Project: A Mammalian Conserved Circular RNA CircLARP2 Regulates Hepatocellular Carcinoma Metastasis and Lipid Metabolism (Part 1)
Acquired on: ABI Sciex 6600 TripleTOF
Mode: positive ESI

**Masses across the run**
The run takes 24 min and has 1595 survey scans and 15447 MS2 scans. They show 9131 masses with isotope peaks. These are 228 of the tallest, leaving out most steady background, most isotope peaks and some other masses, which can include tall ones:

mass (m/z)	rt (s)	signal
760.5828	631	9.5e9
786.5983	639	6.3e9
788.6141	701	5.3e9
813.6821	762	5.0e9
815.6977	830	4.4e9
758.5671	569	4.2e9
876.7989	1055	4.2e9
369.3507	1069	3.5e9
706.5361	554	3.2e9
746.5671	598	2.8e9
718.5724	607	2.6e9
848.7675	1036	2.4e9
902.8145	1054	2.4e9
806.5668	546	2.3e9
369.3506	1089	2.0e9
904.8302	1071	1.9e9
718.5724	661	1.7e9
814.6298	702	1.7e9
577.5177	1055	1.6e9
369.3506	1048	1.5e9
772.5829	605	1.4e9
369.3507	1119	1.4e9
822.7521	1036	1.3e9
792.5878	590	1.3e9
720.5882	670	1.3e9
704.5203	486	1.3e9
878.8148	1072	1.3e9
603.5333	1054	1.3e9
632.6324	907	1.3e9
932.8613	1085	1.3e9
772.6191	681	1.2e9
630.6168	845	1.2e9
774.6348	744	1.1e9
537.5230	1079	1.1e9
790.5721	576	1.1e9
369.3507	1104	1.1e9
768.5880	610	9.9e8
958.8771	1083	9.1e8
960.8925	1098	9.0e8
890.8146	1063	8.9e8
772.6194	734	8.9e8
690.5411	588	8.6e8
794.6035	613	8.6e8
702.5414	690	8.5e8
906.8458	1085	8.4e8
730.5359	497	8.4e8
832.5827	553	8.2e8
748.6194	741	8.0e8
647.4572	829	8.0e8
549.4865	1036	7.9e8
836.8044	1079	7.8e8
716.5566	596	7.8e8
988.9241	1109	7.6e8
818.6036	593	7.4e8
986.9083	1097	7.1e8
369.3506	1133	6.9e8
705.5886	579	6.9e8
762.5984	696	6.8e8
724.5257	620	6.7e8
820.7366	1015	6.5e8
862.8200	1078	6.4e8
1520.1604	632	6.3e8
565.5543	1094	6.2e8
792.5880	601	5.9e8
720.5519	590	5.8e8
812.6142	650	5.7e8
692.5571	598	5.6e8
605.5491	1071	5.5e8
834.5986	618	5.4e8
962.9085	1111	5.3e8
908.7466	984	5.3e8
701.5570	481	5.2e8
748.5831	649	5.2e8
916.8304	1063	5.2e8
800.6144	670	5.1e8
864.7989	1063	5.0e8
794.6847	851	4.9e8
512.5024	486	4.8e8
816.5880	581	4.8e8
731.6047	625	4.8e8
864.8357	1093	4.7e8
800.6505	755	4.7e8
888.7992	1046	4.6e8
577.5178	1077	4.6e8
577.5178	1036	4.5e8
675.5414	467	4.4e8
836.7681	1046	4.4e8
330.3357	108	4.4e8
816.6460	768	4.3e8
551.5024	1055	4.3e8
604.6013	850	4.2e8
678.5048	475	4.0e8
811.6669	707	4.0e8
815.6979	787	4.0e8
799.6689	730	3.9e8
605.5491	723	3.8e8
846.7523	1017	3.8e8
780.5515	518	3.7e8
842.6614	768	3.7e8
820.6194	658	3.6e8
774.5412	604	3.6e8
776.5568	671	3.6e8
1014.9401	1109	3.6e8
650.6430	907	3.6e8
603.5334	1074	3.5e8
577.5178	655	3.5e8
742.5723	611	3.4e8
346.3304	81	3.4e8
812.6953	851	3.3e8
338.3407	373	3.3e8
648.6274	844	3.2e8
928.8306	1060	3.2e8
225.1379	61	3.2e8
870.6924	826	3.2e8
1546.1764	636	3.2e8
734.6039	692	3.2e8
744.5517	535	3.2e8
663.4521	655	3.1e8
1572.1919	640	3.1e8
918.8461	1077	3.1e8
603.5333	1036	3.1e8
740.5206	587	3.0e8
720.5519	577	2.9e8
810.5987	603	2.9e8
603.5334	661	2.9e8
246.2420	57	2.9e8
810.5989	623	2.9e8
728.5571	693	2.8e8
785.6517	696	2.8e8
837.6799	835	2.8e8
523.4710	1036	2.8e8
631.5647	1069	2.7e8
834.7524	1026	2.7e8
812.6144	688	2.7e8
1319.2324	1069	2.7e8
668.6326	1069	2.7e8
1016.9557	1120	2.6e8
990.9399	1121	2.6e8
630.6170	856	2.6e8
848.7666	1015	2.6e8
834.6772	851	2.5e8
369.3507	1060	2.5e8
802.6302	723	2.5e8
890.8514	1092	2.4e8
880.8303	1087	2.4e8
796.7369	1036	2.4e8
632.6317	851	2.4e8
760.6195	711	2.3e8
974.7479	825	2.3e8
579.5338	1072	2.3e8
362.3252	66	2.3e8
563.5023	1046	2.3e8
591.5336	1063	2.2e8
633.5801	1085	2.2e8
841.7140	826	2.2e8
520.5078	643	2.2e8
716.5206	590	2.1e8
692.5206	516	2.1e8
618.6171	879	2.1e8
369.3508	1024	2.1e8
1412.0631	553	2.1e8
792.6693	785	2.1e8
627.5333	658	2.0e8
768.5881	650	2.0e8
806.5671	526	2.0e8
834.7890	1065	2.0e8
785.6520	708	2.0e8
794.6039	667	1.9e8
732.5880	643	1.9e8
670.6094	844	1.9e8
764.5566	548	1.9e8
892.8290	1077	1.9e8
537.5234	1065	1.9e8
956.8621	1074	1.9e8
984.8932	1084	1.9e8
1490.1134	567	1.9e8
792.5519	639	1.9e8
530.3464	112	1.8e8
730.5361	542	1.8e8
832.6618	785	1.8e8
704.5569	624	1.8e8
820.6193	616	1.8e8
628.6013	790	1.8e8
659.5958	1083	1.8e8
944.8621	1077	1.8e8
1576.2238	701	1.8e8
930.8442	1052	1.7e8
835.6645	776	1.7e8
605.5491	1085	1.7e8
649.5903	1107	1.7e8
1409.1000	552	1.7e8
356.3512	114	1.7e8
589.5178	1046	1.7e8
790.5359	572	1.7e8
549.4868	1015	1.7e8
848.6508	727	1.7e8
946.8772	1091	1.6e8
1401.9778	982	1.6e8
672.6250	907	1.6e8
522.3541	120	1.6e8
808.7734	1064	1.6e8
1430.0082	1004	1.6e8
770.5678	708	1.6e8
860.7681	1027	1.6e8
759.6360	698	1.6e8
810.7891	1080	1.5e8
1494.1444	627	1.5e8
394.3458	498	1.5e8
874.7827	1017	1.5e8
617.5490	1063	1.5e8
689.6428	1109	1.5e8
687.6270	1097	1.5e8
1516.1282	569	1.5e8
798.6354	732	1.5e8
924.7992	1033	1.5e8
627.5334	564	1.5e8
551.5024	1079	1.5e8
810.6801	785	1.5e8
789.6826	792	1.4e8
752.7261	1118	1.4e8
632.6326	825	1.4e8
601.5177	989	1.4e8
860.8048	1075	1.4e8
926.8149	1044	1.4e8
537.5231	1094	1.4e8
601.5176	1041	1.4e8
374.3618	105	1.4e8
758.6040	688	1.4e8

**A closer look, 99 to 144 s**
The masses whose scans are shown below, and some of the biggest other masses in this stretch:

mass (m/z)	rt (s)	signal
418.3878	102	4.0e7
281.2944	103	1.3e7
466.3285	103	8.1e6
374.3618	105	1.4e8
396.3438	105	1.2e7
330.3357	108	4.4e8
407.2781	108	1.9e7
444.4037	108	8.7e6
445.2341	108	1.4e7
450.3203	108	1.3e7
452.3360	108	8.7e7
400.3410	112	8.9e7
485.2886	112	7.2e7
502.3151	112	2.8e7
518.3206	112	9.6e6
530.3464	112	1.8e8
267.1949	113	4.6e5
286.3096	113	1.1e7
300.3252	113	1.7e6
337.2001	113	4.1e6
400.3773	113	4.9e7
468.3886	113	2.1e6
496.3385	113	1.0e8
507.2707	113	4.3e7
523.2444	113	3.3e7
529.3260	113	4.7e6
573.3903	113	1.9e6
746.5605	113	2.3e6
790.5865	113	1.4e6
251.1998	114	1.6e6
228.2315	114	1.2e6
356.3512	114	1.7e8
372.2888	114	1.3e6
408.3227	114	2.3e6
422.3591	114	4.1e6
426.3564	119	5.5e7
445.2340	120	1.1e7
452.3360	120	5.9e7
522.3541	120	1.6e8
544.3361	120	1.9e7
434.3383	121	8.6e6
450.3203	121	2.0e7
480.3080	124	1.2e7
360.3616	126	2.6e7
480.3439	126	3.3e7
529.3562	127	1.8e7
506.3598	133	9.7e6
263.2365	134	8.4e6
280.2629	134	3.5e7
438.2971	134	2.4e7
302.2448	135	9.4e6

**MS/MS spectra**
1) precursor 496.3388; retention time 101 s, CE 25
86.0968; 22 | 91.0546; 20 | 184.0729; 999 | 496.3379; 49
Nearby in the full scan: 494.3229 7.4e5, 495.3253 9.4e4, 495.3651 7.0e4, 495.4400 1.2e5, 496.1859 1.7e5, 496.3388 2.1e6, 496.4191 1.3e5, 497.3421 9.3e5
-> Composition C24H51NO7P+; not identified further. Estimated probability 1.00.

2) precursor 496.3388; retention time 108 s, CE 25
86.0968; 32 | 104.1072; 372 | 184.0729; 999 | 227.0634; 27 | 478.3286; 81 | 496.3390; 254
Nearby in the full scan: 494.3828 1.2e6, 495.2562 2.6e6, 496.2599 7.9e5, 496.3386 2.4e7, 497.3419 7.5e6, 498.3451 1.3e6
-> Assigned ions: 184.0729 C5H15NO4P+, 104.1072 C5H14NO+. Lipid: LPC 16:0 (C24H50NO7P, [M+H]+).

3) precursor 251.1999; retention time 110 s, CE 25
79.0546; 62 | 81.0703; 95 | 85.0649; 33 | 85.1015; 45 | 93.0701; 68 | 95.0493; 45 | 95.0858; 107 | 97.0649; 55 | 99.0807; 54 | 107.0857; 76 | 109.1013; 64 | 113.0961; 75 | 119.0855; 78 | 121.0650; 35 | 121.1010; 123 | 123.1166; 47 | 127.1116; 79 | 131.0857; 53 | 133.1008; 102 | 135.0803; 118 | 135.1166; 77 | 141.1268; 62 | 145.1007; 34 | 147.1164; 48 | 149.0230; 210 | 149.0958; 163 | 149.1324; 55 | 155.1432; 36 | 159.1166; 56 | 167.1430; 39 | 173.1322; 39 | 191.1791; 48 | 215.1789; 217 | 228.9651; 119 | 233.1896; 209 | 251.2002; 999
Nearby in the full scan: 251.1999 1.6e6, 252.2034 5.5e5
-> Assigned product ions: 233.1896 C16H25O+, 215.1789 C16H23+. Composition C16H27O2+; not identified further. Estimated probability 1.00.

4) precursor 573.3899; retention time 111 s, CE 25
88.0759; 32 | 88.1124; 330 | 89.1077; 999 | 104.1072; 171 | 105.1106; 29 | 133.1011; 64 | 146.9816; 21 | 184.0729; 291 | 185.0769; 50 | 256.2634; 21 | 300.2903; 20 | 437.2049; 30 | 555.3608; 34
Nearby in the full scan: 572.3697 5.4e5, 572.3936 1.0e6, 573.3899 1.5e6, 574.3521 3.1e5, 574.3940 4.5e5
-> Low-mass fragments fit 133.1011 C10H13+, 104.1072 C5H14NO+, 89.1077 C4H13N2+, 88.1124 C5H14N+. Often a marker: 104.1072 (choline); isomers are possible. Candidate ion formulas, none certain: C33H53N2O6+ 0.12.

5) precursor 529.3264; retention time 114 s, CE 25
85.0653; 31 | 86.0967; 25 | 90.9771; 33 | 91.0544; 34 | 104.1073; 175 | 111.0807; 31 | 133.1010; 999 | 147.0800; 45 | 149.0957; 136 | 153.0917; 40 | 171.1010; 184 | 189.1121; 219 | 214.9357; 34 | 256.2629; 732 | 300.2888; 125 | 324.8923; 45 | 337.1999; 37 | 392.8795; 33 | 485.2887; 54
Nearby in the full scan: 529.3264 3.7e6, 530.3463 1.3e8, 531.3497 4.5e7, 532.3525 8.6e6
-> Low-mass fragments fit 149.0957 C10H13O+, 133.1010 C10H13+, 104.1073 C5H14NO+. Often a marker: 104.1073 (choline); isomers are possible.

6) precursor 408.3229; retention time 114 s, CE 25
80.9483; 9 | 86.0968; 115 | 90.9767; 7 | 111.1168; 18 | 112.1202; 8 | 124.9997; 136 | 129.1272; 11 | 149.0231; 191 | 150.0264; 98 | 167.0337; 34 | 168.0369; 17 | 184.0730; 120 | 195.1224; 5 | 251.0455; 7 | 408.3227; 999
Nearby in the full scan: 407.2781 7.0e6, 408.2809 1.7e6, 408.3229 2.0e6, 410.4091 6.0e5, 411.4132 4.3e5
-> Fragment formulas: 184.0730 C5H15NO4P+, 124.9997 C2H6O4P+, 86.0968 C5H12N+. Composition C21H47NO4P+; not identified further. Estimated probability 0.95.

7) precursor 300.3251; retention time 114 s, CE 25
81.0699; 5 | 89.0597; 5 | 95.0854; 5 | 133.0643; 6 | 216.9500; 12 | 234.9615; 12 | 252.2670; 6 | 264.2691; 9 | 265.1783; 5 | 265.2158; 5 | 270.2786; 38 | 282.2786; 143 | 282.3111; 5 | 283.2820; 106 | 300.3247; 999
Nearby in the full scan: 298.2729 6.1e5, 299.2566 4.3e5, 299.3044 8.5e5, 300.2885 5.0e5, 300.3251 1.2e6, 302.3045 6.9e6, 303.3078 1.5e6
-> Tentative composition C19H42NO+. This spectrum alone may not be enough to confirm it.

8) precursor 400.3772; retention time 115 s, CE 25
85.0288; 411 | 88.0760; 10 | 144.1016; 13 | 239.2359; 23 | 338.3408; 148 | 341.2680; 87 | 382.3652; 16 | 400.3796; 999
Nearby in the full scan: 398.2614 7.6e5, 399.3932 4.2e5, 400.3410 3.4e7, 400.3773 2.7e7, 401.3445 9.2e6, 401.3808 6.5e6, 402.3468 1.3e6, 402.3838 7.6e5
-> Composition C24H50NO3+; not identified further. Estimated probability 0.91.

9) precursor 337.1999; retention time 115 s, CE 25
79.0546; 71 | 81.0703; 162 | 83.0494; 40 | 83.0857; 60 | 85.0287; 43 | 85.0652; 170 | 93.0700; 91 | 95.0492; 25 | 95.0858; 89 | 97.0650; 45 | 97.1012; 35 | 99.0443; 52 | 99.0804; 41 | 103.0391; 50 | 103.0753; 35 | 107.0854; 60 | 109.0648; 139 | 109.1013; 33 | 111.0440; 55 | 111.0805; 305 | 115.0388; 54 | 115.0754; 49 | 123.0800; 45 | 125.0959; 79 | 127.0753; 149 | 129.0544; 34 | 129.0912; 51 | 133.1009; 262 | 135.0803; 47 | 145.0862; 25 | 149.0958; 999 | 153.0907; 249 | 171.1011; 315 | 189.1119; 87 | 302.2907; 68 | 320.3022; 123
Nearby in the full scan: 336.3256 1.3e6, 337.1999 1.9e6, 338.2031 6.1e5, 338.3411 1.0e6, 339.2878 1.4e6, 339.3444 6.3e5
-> Fragments: 171.1011 C9H15O3+, 149.0958 C10H13O+, 111.0805 C7H11O+. Composition C19H29O5+; not identified further. Possibly formed in the source. Estimated probability 0.99.

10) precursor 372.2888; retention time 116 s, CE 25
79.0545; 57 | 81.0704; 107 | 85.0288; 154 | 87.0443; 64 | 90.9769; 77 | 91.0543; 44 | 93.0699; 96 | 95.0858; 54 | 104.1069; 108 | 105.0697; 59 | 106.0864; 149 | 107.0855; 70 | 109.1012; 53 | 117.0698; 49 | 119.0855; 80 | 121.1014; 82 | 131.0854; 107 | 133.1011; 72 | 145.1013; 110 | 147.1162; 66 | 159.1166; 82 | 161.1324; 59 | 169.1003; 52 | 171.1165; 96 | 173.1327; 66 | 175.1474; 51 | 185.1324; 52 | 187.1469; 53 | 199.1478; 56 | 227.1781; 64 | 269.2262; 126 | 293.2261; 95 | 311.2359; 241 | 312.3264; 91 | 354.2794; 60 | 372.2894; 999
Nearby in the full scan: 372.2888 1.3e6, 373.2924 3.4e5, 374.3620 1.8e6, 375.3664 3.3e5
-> Mass differences fit H2O to 354.2794. Peaks explained: 269.2262 C20H29+, 145.1013 C11H13+, 106.0864 C4H12NO2+, 104.1069 C5H14NO+, 85.0288 C4H5O2+, 81.0704 C6H9+. Composition C24H38NO2+; not identified further. Estimated probability 1.00.

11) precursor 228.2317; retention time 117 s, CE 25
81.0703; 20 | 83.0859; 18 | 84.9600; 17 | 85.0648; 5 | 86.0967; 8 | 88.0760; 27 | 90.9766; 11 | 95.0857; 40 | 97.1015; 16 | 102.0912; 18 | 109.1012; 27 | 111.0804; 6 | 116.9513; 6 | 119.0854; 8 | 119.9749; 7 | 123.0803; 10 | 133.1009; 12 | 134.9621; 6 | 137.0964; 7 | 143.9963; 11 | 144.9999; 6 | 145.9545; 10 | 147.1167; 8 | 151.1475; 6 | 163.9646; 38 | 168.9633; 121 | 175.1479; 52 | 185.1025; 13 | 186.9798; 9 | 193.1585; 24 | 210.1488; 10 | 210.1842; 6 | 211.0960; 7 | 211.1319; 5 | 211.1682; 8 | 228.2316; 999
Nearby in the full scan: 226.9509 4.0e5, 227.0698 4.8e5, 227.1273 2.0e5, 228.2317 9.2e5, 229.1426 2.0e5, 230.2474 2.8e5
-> Fragment formulas: 109.1012 C8H13+, 95.0857 C7H11+, 88.0760 C4H10NO+, 81.0703 C6H9+. Ion C14H30NO+, likely [M+H]+ of C14H29NO; structure open.

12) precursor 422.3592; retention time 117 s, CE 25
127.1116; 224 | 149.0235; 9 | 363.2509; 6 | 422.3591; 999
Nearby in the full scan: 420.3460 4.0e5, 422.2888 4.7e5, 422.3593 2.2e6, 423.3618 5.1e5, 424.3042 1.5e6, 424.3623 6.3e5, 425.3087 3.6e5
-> Tentative composition C24H49NNaO3+. This ion alone may not settle the call. Estimated probability 0.90.

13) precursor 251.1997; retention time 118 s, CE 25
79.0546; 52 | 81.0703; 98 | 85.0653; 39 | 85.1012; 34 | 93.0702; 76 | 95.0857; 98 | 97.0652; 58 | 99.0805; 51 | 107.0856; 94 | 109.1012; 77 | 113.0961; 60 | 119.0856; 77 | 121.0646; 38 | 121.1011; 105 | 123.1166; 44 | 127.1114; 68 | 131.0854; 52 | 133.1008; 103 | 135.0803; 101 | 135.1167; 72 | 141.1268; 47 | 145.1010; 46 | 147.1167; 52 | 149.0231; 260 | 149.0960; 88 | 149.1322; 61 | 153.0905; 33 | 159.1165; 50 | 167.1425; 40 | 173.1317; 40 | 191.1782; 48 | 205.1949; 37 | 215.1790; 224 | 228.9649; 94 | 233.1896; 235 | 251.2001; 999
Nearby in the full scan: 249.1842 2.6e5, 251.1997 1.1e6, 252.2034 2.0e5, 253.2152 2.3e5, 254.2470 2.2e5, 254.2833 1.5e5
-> Mass differences fit H2O to 233.1896, 2 H2O to 215.1790, CH2O2 to 205.1949, C2H4O2 to 191.1782. Fragments: 233.1896 C16H25O+, 215.1790 C16H23+. Composition C16H27O2+; not identified further. Estimated probability 1.00.

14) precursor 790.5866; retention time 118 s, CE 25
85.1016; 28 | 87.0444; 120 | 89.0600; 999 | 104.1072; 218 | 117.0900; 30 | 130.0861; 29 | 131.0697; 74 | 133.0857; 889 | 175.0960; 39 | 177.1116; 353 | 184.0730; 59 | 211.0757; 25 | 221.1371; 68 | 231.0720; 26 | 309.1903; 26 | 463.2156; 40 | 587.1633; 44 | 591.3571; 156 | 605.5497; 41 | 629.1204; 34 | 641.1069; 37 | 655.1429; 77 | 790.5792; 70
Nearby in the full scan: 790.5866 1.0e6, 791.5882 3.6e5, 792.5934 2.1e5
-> Fragments: 133.0857 C6H13O3+, 89.0600 C4H9O2+. Tentative composition C39H84NO14+. Estimated probability 0.77.

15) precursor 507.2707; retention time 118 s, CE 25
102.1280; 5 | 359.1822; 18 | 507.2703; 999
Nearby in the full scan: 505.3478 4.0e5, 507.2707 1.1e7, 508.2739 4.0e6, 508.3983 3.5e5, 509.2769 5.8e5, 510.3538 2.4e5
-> Likely CCCc1ccc(C2OC(C(O)CO)C3OC(c4ccc(CCC)cc4)OC(CCC)C3O2)cc1 (C29H40O6, [M+Na]+). This ion alone may not settle the call. Estimated probability 0.84.

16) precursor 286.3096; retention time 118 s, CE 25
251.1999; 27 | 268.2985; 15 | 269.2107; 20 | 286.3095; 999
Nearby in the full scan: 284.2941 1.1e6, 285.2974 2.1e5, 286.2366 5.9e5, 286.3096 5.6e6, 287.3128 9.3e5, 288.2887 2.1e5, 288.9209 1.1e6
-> Composition C18H40NO+; not identified further. A better scan would help confirm this.

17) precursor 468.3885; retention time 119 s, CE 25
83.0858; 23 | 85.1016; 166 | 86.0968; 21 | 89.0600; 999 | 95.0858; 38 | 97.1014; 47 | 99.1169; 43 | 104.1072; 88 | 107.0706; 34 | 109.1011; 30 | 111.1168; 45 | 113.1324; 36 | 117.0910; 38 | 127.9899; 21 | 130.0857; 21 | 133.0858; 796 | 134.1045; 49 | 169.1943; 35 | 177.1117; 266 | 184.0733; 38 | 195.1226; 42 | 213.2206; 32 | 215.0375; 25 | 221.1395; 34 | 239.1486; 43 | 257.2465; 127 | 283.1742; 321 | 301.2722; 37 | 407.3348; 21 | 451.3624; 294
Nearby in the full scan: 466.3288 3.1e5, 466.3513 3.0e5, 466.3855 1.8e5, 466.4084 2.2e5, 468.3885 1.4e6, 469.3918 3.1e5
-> Mass differences fit NH3 to 451.3624. Peaks explained: 451.3624 C24H51O7+, 85.1016 C6H13+. Ion C24H54NO7+, likely [M+NH4]+ of C24H50O7; structure open. Estimated probability 0.81.
Structure candidates for C24H50O7 [M+NH4]+, most likely first: 0.38 Hexaethylene glycol monododecyl ether, CCCCCCCCCCCCOCCOCCOCCOCCOCCOCCO; 0.05 CCCCCCCCCCC(C)OCCOCCOCCOCCOCCOCCO (in silico); 0.57 none of these

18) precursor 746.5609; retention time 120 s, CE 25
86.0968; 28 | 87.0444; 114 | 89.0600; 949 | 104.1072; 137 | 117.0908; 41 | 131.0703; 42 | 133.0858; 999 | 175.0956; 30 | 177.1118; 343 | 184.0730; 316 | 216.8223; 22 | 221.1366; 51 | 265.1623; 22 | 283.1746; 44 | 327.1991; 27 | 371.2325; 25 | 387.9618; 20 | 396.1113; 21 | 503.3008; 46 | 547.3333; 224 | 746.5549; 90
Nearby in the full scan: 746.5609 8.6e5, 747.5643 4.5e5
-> Low-mass fragments fit 133.0858 C6H13O3+, 104.1072 C5H14NO+, 89.0600 C4H9O2+, 87.0444 C4H7O2+. Often a marker: 133.0858 (polyethylene glycol unit), 89.0600 (polyethylene glycol unit); isomers are possible.

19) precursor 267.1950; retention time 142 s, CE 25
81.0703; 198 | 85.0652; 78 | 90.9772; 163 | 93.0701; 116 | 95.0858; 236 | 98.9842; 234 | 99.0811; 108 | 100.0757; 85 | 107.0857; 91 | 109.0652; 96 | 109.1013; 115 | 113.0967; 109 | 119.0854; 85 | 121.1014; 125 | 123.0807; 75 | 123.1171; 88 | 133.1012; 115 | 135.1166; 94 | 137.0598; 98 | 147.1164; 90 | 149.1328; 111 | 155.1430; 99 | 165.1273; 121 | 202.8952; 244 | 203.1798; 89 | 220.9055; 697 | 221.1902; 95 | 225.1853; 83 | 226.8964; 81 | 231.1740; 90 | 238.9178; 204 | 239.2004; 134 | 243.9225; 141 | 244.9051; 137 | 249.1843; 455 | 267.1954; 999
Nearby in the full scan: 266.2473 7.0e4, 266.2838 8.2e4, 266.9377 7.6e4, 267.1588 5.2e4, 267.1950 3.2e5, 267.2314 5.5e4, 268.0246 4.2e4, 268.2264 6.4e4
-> Mass differences fit H2O to 249.1843, CO to 239.2004, 2 H2O to 231.1740, CH2O2 to 221.1902. Assigned product ions: 249.1843 C16H25O2+, 95.0858 C7H11+. Composition C16H27O3+; not identified further. Estimated probability 0.94.

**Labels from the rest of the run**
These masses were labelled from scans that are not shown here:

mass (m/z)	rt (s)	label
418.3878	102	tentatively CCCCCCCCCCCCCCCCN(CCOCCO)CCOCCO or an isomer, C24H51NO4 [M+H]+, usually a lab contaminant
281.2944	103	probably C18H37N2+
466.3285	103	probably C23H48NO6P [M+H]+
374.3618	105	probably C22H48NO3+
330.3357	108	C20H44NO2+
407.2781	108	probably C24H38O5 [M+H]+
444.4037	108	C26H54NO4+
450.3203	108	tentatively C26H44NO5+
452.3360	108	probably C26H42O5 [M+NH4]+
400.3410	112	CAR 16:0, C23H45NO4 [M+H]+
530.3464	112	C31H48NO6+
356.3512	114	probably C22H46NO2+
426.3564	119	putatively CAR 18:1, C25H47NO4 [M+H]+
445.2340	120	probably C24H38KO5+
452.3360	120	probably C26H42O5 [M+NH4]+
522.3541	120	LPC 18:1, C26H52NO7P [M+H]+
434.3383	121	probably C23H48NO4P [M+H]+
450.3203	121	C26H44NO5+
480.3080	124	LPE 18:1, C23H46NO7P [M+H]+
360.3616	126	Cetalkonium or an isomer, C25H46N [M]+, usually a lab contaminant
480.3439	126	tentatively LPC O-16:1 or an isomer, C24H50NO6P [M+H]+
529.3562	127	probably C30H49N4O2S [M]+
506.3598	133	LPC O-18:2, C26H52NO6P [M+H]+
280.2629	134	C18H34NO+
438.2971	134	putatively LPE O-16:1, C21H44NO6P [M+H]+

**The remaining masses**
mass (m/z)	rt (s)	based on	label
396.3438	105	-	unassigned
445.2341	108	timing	probably [M+K]+ of the molecule that gives 407.2781 (C24H38O5)
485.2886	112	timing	probably [M+H]+ of the molecule that gives 507.2707 (C29H40O6)
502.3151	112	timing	probably [M+NH4]+ of the molecule that gives 507.2707 (C29H40O6)
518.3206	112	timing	probably [M+Na]+ of the molecule that gives 496.3385 (LPC 16:0)
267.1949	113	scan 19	C16H27O3+
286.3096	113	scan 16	probably C18H40NO+
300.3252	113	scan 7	tentatively C19H42NO+
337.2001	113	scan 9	C19H29O5+
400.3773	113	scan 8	C24H50NO3+
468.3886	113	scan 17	probably C24H50O7 [M+NH4]+
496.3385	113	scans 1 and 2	LPC 16:0, C24H50NO7P [M+H]+
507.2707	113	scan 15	likely CCCc1ccc(C2OC(C(O)CO)C3OC(c4ccc(CCC)cc4)OC(CCC)C3O2)cc1, C29H40O6 [M+Na]+
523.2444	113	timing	probably [M+K]+ of the molecule that gives 507.2707 (C29H40O6)
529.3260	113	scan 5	unassigned
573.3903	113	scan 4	unassigned
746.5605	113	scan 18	unassigned
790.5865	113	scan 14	tentatively C39H84NO14+
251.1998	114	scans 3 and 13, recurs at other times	C16H27O2+ (perhaps background, or a peak's tail)
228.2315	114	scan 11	probably C14H29NO [M+H]+
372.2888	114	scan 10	C24H38NO2+
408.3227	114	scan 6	C21H47NO4P+
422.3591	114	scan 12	tentatively C24H49NNaO3+
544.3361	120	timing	probably [M+Na]+ of the molecule that gives 522.3541 (LPC 18:1)
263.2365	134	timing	probably [M+H-NH3]+ of the molecule that gives 280.2629 (C18H33NO)
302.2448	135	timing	probably [M+Na]+ of the molecule that gives 280.2629 (C18H33NO)

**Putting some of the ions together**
- At 108 s, 2 masses probably come from one molecule, C24H38O5: 407.2781 [M+H]+ and 445.2341 [M+K]+.
- At 113 s, 2 masses probably come from one molecule, LPC 16:0 (C24H50NO7P): 496.3385 [M+H]+ and 518.3206 [M+Na]+.
- At 113 s, 4 masses probably come from one molecule, likely CCCc1ccc(C2OC(C(O)CO)C3OC(c4ccc(CCC)cc4)OC(CCC)C3O2)cc1 (C29H40O6): 507.2707 [M+Na]+, 485.2886 [M+H]+, 502.3151 [M+NH4]+ and 523.2444 [M+K]+.
- At 120 s, 2 masses probably come from one molecule, LPC 18:1 (C26H52NO7P): 522.3541 [M+H]+ and 544.3361 [M+Na]+.
- At 134 s, 3 masses probably come from one molecule, C18H33NO: 280.2629 [M+H]+, 302.2448 [M+Na]+ and 263.2365 [M+H-NH3]+.